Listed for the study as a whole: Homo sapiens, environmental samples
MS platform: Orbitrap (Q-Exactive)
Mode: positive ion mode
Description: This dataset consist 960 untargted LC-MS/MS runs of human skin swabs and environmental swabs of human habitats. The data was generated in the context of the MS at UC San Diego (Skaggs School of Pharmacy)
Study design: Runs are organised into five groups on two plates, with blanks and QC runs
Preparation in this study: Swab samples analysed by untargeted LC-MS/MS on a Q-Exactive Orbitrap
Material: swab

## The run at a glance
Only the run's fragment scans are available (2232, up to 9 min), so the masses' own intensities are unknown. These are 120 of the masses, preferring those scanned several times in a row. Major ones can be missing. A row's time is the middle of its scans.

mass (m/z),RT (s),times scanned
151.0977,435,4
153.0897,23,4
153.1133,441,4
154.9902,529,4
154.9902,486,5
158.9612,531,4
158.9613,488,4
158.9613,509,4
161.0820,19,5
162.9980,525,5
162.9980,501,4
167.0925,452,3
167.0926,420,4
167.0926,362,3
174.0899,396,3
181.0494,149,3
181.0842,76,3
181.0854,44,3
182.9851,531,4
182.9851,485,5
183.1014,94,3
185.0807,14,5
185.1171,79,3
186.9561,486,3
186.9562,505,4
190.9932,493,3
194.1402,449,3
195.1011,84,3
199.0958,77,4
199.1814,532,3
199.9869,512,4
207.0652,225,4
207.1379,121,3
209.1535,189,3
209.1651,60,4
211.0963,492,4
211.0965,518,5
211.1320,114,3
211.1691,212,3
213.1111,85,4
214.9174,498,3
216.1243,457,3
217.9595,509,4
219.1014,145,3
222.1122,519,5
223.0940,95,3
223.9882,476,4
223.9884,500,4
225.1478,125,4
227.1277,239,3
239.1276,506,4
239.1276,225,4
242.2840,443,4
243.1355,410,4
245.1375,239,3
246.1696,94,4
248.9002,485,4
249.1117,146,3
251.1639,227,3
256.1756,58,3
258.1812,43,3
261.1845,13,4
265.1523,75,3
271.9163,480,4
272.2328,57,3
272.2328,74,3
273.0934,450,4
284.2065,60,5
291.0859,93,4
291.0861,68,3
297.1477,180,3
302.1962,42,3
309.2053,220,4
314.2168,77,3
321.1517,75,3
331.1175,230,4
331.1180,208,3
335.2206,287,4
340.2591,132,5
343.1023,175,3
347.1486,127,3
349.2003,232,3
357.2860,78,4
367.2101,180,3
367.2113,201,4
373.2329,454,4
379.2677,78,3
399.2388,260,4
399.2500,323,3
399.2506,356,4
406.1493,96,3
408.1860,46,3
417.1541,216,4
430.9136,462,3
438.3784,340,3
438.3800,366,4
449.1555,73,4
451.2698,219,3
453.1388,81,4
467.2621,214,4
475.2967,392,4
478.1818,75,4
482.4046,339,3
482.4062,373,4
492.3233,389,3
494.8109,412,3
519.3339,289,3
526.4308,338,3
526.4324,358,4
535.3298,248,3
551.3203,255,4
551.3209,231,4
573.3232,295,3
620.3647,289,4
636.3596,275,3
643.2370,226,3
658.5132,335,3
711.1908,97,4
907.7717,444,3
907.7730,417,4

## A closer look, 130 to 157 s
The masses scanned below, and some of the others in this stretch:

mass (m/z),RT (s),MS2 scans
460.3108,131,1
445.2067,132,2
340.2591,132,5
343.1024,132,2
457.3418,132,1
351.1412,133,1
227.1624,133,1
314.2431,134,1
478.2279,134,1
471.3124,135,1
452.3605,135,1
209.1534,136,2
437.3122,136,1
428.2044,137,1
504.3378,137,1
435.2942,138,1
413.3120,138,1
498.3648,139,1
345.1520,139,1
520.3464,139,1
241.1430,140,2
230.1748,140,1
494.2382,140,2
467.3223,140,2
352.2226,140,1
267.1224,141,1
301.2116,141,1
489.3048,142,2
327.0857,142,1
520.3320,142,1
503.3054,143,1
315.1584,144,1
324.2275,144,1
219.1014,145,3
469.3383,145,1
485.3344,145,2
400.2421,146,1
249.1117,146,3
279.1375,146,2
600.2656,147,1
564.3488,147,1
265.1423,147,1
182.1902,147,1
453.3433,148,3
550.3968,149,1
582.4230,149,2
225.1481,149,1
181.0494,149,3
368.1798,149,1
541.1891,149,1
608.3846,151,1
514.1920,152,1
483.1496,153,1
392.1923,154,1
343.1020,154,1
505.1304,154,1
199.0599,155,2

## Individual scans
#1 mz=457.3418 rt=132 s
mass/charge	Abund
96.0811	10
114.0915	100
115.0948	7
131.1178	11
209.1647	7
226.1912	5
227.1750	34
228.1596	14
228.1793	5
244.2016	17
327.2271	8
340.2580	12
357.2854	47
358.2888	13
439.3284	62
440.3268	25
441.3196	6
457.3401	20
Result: Low-mass fragments fit 131.1178 C6H15N2O+, 114.0915 C6H12NO+, 96.0811 C6H10N+.

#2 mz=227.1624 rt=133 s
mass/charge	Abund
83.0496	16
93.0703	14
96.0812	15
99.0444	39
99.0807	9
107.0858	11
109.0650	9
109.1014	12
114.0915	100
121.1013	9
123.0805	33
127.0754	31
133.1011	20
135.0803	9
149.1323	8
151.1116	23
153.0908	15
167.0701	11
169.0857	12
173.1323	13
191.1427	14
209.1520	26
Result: C13H23O3+; most likely C13H22O3 as [M+H]+. No structure assigned. Confidence 0.94.
Fragment ions: 191.1427 C13H19O+ loss of 2 H2O; 173.1323 C13H17+ loss of 3 H2O; 169.0857 C9H13O3+ loss of C4H10; 153.0908 C9H13O2+ loss of C4H10O; 151.1116 C10H15O+ loss of C3H8O2; 149.1323 C11H17+ loss of C2H6O3; 133.1011 C10H13+; 127.0754 C7H11O2+; 109.1014 C8H13+; 109.0650 C7H9O+; 107.0858 C8H11+; 99.0807 C6H11O+; 99.0444 C5H7O2+; 93.0703 C7H9+; 83.0496 C5H7O+

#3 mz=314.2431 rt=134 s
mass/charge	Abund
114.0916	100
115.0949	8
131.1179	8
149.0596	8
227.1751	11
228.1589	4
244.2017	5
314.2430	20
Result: The ion is C16H32N3O3+. Confidence 0.96.
Fragment ions: 314.2430 C16H32N3O3+ (precursor); 244.2017 C12H26N3O2+ loss of C4H6O; 228.1589 C12H22NO3+ loss of C4H10N2; 227.1751 C12H23N2O2+ loss of C4H9NO; 149.0596 C9H9O2+; 131.1179 C6H15N2O+; 114.0916 C6H12NO+

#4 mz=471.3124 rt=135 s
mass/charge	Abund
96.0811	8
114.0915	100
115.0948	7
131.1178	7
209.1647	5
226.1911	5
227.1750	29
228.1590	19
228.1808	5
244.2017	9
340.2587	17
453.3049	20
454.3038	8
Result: Low-mass fragments fit 114.0915 C6H12NO+, 96.0811 C6H10N+.

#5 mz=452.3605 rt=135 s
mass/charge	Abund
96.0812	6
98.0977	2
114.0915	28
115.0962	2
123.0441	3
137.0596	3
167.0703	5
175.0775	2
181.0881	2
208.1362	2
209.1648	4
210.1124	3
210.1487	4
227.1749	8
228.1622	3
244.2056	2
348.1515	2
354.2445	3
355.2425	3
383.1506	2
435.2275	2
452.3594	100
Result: Low-mass fragments fit 123.0441 C7H7O2+, 114.0915 C6H12NO+, 96.0812 C6H10N+.

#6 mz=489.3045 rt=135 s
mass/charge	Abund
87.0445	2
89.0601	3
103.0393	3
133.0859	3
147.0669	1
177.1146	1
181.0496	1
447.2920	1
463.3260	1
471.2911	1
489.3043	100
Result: C24H42N4NaO5+; most likely C24H42N4O5 as [M+Na]+. No structure assigned. This ion alone may not settle the call. Confidence 0.83.
Fragment ions: 489.3043 C24H42N4NaO5+ (precursor); 447.2920 C22H40N4NaO4+ loss of C2H2O; 181.0496 C9H9O4+; 147.0669 C7H7N4+; 103.0393 C4H7O3+; 87.0445 C4H7O2+

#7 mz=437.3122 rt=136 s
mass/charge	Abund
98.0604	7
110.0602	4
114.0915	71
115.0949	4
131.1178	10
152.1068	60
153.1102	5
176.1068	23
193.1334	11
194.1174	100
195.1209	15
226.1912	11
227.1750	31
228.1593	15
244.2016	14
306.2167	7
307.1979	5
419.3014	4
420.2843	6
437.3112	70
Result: C23H41N4O4+; most likely C23H40N4O4 as [M+H]+. No structure assigned. Confidence 0.75.
Fragment ions: 437.3112 C23H41N4O4+ (precursor); 420.2843 C23H38N3O4+ loss of NH3; 419.3014 C23H39N4O3+ loss of H2O; 306.2167 C17H28N3O2+; 244.2016 C12H26N3O2+; 228.1593 C12H22NO3+; 227.1750 C12H23N2O2+; 226.1912 C12H24N3O+; 194.1174 C11H16NO2+; 193.1334 C11H17N2O+; 176.1068 C11H14NO+; 152.1068 C9H14NO+; 131.1178 C6H15N2O+; 114.0915 C6H12NO+; 110.0602 C6H8NO+; 98.0604 C5H8NO+

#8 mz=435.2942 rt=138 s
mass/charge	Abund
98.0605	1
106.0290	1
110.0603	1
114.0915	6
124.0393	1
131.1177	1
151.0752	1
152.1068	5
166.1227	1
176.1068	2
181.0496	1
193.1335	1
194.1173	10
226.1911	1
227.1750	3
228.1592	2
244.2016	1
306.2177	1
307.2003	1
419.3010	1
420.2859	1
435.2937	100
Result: Low-mass fragments fit 166.1227 C10H16NO+, 124.0393 C6H6NO2+, 114.0915 C6H12NO+, 110.0603 C6H8NO+, 98.0605 C5H8NO+.

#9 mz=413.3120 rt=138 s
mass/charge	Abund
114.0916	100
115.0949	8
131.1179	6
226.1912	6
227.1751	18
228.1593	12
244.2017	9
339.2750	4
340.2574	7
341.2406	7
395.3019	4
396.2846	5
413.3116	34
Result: Tentative composition C21H41N4O4+. Confidence 0.70.
Fragment ions: 413.3116 C21H41N4O4+ (precursor); 396.2846 C21H38N3O4+ loss of NH3; 395.3019 C21H39N4O3+ loss of H2O; 339.2750 C18H35N4O2+ loss of C3H6O2; 244.2017 C12H26N3O2+; 228.1593 C12H22NO3+; 227.1751 C12H23N2O2+; 226.1912 C12H24N3O+; 131.1179 C6H15N2O+; 114.0916 C6H12NO+

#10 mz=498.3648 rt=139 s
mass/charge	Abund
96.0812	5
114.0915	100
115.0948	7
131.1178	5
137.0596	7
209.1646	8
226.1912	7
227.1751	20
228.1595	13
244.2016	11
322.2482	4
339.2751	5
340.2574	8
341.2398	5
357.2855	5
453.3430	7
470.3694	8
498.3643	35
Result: C25H48N5O5+; most likely C25H47N5O5 as [M+H]+. No structure assigned. Confidence 0.85.
Fragment ions: 498.3643 C25H48N5O5+ (precursor); 470.3694 C24H48N5O4+ loss of CO; 453.3430 C24H45N4O4+ loss of CH3NO; 357.2855 C18H37N4O3+; 339.2751 C18H35N4O2+; 322.2482 C18H32N3O2+; 244.2016 C12H26N3O2+; 228.1595 C12H22NO3+; 227.1751 C12H23N2O2+; 226.1912 C12H24N3O+; 209.1646 C12H21N2O+; 137.0596 C8H9O2+; 131.1178 C6H15N2O+; 114.0915 C6H12NO+; 96.0812 C6H10N+
Structure candidates for C25H47N5O5 [M+H]+, most likely first: 18% NC(=O)CCCCCNC(=O)CCCCCNC(=O)CCCCCNC(=O)CCCCCNC=O (in silico); 82% none of these

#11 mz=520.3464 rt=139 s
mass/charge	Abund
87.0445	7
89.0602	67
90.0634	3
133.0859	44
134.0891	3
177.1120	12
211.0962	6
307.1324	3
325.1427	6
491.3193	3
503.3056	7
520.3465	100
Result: Appears at about the same time as scan 10, and together they fit one molecule, C25H47N5O5, as [M+H]+ there and [M+Na]+ here. The ion is then C25H47N5NaO5+.
Fragment ions: 520.3465 C25H47N5NaO5+ (precursor); 491.3193 C24H44N4NaO5+ loss of CH3N; 87.0445 C4H7O2+

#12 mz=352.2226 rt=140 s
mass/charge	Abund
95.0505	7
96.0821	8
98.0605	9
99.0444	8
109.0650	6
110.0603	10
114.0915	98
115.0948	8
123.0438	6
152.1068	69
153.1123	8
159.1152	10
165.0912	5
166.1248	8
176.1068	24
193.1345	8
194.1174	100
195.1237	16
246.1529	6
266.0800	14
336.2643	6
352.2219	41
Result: Tentative composition C18H30N3O4+. Confidence 0.77.
Fragment ions: 352.2219 C18H30N3O4+ (precursor); 194.1174 C11H16NO2+; 193.1345 C11H17N2O+; 176.1068 C11H14NO+; 165.0912 C10H13O2+; 152.1068 C9H14NO+; 123.0438 C7H7O2+; 114.0915 C6H12NO+; 110.0603 C6H8NO+; 109.0650 C7H9O+; 99.0444 C5H7O2+; 98.0605 C5H8NO+

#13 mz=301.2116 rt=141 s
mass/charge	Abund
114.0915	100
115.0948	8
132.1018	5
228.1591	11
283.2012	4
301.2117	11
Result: The ion is C15H29N2O4+. Confidence 1.00. Likely class: Fatty Acyls.
Fragment ions: 301.2117 C15H29N2O4+ (precursor); 283.2012 C15H27N2O3+ loss of H2O; 228.1591 C12H22NO3+ loss of C3H7NO; 132.1018 C6H14NO2+; 114.0915 C6H12NO+

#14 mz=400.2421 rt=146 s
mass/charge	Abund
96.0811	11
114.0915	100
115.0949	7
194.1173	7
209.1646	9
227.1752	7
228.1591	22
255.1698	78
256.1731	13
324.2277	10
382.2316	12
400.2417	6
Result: Neutral losses: H2O to 382.2316. Low-mass fragments fit 114.0915 C6H12NO+, 96.0811 C6H10N+. Candidate ion formulas, none certain: C19H34N3O6+ 0.21.

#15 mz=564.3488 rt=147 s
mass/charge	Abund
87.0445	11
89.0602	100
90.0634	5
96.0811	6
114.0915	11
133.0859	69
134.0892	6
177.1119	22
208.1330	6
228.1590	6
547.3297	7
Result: Low-mass fragments fit 133.0859 C6H13O3+, 114.0915 C6H12NO+, 96.0811 C6H10N+, 89.0602 C4H9O2+, 87.0445 C4H7O2+. Often a marker: 133.0859 (polyethylene glycol unit), 89.0602 (polyethylene glycol unit); isomers are possible.

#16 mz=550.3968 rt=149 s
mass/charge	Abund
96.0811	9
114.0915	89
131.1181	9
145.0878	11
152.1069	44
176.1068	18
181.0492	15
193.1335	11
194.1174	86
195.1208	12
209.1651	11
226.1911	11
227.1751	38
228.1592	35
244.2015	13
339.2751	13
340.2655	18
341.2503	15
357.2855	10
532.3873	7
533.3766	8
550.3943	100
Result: C29H52N5O5+; most likely C29H51N5O5 as [M+H]+. No structure assigned. Confidence 0.80.
Fragment ions: 550.3943 C29H52N5O5+ (precursor); 532.3873 C29H50N5O4+ loss of H2O; 357.2855 C18H37N4O3+; 339.2751 C18H35N4O2+; 244.2015 C12H26N3O2+; 228.1592 C12H22NO3+; 227.1751 C12H23N2O2+; 226.1911 C12H24N3O+; 209.1651 C12H21N2O+; 194.1174 C11H16NO2+; 193.1335 C11H17N2O+; 181.0492 C9H9O4+; 176.1068 C11H14NO+; 152.1069 C9H14NO+; 145.0878 C10H11N+•; 131.1181 C6H15N2O+; 114.0915 C6H12NO+; 96.0811 C6H10N+

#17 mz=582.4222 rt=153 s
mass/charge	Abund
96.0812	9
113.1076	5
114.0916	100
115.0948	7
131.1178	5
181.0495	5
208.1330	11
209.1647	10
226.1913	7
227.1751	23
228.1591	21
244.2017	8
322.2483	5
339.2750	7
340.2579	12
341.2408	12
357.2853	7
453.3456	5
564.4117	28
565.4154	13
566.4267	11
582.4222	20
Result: C30H56N5O6+; most likely C30H55N5O6 as [M+H]+. No structure assigned. Confidence 0.70.
Fragment ions: 582.4222 C30H56N5O6+ (precursor); 564.4117 C30H54N5O5+ loss of H2O; 357.2853 C18H37N4O3+; 341.2408 C13H33N4O6+; 340.2579 C18H34N3O3+; 339.2750 C18H35N4O2+; 322.2483 C18H32N3O2+; 244.2017 C12H26N3O2+; 228.1591 C12H22NO3+; 227.1751 C12H23N2O2+; 226.1913 C12H24N3O+; 209.1647 C12H21N2O+; 208.1330 C12H18NO2+; 181.0495 C9H9O4+; 131.1178 C6H15N2O+; 114.0916 C6H12NO+; 113.1076 C6H13N2+; 96.0812 C6H10N+

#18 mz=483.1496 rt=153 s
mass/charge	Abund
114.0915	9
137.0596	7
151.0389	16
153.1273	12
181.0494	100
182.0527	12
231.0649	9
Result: C22H27O12+; most likely C22H26O12 as [M+H]+. No structure assigned. Confidence 1.00.
Fragment ions: 231.0649 C13H11O4+; 181.0494 C9H9O4+; 153.1273 C10H17O+; 151.0389 C8H7O3+; 137.0596 C8H9O2+
Structure candidates for C22H26O12 [M+H]+, most likely first: 13% COc1cc(OC2OC(COC(=O)c3cc(OC)c(O)c(OC)c3)C(O)C(O)C2O)ccc1O; 7% 4-Hydroxy-2-methoxyphenol 1-O-(6-O-syringoyl)glucoside, COc1cc(O)ccc1OC1OC(COC(=O)c2cc(OC)c(O)c(OC)c2)C(O)C(O)C1O; 80% none of these

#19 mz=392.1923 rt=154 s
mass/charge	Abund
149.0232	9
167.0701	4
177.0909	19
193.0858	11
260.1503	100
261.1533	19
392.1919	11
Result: Likely magnesium adduct ion: MgC16H33N2O5Cl+. Confidence 0.54.

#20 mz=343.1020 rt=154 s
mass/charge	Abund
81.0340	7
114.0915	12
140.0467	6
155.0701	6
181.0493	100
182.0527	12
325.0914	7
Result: Tentatively COc1cc(C(=O)OCC2OC(O)C(O)C(O)C2O)cc(OC)c1O or a related isomer (C15H20O10, [M+H-H2O]+). Confidence 0.58.
Fragment ions: 325.0914 C15H17O8+ loss of H2O; 181.0493 C9H9O4+; 155.0701 C8H11O3+; 81.0340 C5H5O+

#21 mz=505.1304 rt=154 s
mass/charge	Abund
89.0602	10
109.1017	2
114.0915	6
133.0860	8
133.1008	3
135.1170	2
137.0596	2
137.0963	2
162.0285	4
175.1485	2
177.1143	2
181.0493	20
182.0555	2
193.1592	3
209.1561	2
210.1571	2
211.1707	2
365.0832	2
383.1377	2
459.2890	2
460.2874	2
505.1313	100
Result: Elutes with scan 18, and the two masses fit one molecule, C22H26O12, as [M+H]+ there and [M+Na]+ here. Tentatively 4-Hydroxy-2-methoxyphenol 1-O-(6-O-syringoyl)glucoside, COc1cc(O)ccc1OC1OC(COC(=O)c2cc(OC)c(O)c(OC)c2)C(O)C(O)C1O or a related isomer (C22H26O12, [M+Na]+). Confidence 0.52.
Fragment ions: 505.1313 C22H26NaO12+ (precursor); 365.0832 C15H18NaO9+; 193.1592 C13H21O+; 181.0493 C9H9O4+; 175.1485 C13H19+; 162.0285 C7H7NaO3+•; 137.0963 C9H13O+; 137.0596 C8H9O2+; 135.1170 C10H15+; 133.1008 C10H13+; 133.0860 C6H13O3+; 109.1017 C8H13+; 89.0602 C4H9O2+
Structure candidates for C22H26O12 [M+Na]+, most likely first: 20% 4-Hydroxy-2-methoxyphenol 1-O-(6-O-syringoyl)glucoside, COc1cc(O)ccc1OC1OC(COC(=O)c2cc(OC)c(O)c(OC)c2)C(O)C(O)C1O; 16% COc1cc(OC2OC(COC(=O)c3cc(OC)c(O)c(OC)c3)C(O)C(O)C2O)ccc1O; 64% none of these

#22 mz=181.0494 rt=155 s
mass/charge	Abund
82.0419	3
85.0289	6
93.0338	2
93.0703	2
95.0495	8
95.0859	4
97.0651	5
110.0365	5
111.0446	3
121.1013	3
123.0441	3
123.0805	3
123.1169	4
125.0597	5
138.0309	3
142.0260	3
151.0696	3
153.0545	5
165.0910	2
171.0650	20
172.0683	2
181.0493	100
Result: The ion is C9H9O4+. Confidence 0.99.
Fragment ions: 181.0493 C9H9O4+ (precursor); 153.0545 C8H9O3+ loss of CO; 142.0260 C6H6O4+•; 138.0309 C7H6O3+•; 125.0597 C7H9O2+ loss of C2O2; 123.0441 C7H7O2+ loss of C2H2O2; 111.0446 C6H7O2+ loss of C3H2O2; 110.0365 C6H6O2+•; 97.0651 C6H9O+ loss of C3O3; 95.0495 C6H7O+ loss of C3H2O3; 93.0703 C7H9+ loss of C2O4; 93.0338 C6H5O+ loss of C3H4O3; 85.0289 C4H5O2+ loss of C5H4O2

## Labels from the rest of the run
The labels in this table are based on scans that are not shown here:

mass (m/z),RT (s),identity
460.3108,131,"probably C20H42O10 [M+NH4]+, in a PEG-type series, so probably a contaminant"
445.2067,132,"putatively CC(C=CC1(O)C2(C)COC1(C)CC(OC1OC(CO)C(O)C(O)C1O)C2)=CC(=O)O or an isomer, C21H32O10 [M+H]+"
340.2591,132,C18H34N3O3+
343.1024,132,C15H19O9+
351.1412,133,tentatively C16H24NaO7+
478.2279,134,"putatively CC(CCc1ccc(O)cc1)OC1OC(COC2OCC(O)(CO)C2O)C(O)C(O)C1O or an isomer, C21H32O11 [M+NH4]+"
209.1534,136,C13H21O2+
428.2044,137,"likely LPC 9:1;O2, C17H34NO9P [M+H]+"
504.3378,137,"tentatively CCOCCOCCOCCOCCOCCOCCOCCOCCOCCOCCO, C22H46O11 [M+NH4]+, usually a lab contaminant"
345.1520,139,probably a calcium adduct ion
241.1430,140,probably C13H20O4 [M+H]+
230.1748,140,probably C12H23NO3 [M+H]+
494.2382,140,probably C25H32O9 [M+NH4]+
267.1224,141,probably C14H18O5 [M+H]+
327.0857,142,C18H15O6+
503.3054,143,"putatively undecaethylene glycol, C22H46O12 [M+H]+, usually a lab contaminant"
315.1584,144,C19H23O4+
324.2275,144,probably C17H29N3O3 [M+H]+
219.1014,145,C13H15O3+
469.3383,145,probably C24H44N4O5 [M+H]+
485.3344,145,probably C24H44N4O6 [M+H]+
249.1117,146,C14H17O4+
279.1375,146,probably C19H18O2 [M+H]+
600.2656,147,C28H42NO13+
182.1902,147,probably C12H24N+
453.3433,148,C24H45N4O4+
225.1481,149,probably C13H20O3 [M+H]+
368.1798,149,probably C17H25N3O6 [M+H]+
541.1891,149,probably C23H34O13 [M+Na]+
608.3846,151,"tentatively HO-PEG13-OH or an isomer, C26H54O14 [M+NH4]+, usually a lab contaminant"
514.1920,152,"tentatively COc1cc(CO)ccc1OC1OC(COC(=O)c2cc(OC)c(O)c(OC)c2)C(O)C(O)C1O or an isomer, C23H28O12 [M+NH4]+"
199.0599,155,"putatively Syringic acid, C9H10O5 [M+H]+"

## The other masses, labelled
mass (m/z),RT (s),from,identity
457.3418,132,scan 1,no label
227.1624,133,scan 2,probably C13H22O3 [M+H]+
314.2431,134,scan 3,C16H32N3O3+
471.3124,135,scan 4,no label
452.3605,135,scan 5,no label
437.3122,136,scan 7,probably C23H40N4O4 [M+H]+
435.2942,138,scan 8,no label
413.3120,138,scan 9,tentatively C21H41N4O4+
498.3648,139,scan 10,probably C25H47N5O5 [M+H]+
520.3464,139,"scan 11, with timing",probably [M+Na]+ of the molecule that gives 498.3648 (C25H47N5O5)
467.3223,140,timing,probably [M+H]+ of the molecule that gives 489.3048 (C24H42N4O5)
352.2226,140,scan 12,tentatively C18H30N3O4+
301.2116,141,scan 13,C15H29N2O4+
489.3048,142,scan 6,probably C24H42N4O5 [M+Na]+
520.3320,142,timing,"probably [M+NH4]+ of the molecule that gives 503.3054 (putatively undecaethylene glycol), usually a lab contaminant"
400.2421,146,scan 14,no label
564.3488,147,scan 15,no label
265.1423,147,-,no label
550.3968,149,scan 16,probably C29H51N5O5 [M+H]+
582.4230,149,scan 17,probably C30H55N5O6 [M+H]+
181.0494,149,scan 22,C9H9O4+
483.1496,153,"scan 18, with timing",probably [M+H]+ of the molecule that gives 505.1304 (C22H26O12)
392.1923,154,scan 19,probably a magnesium adduct ion
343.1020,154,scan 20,"tentatively COc1cc(C(=O)OCC2OC(O)C(O)C(O)C2O)cc(OC)c1O or an isomer, C15H20O10 [M+H-H2O]+"
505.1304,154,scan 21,"tentatively 4-Hydroxy-2-methoxyphenol 1-O-(6-O-syringoyl)glucoside or an isomer, C22H26O12 [M+Na]+"

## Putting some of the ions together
- At 139 s, 2 masses probably come from one molecule, C25H47N5O5: 498.3648 [M+H]+ and 520.3464 [M+Na]+.
- At 142 s, 2 masses probably come from one molecule, C24H42N4O5: 489.3048 [M+Na]+ and 467.3223 [M+H]+.
- At 143 s, 2 masses probably come from one molecule, putatively undecaethylene glycol (C22H46O12), usually a lab contaminant: 503.3054 [M+H]+ and 520.3320 [M+NH4]+.
- At 154 s, 2 masses probably come from one molecule, tentatively 4-Hydroxy-2-methoxyphenol 1-O-(6-O-syringoyl)glucoside or an isomer (C22H26O12): 505.1304 [M+Na]+ and 483.1496 [M+H]+.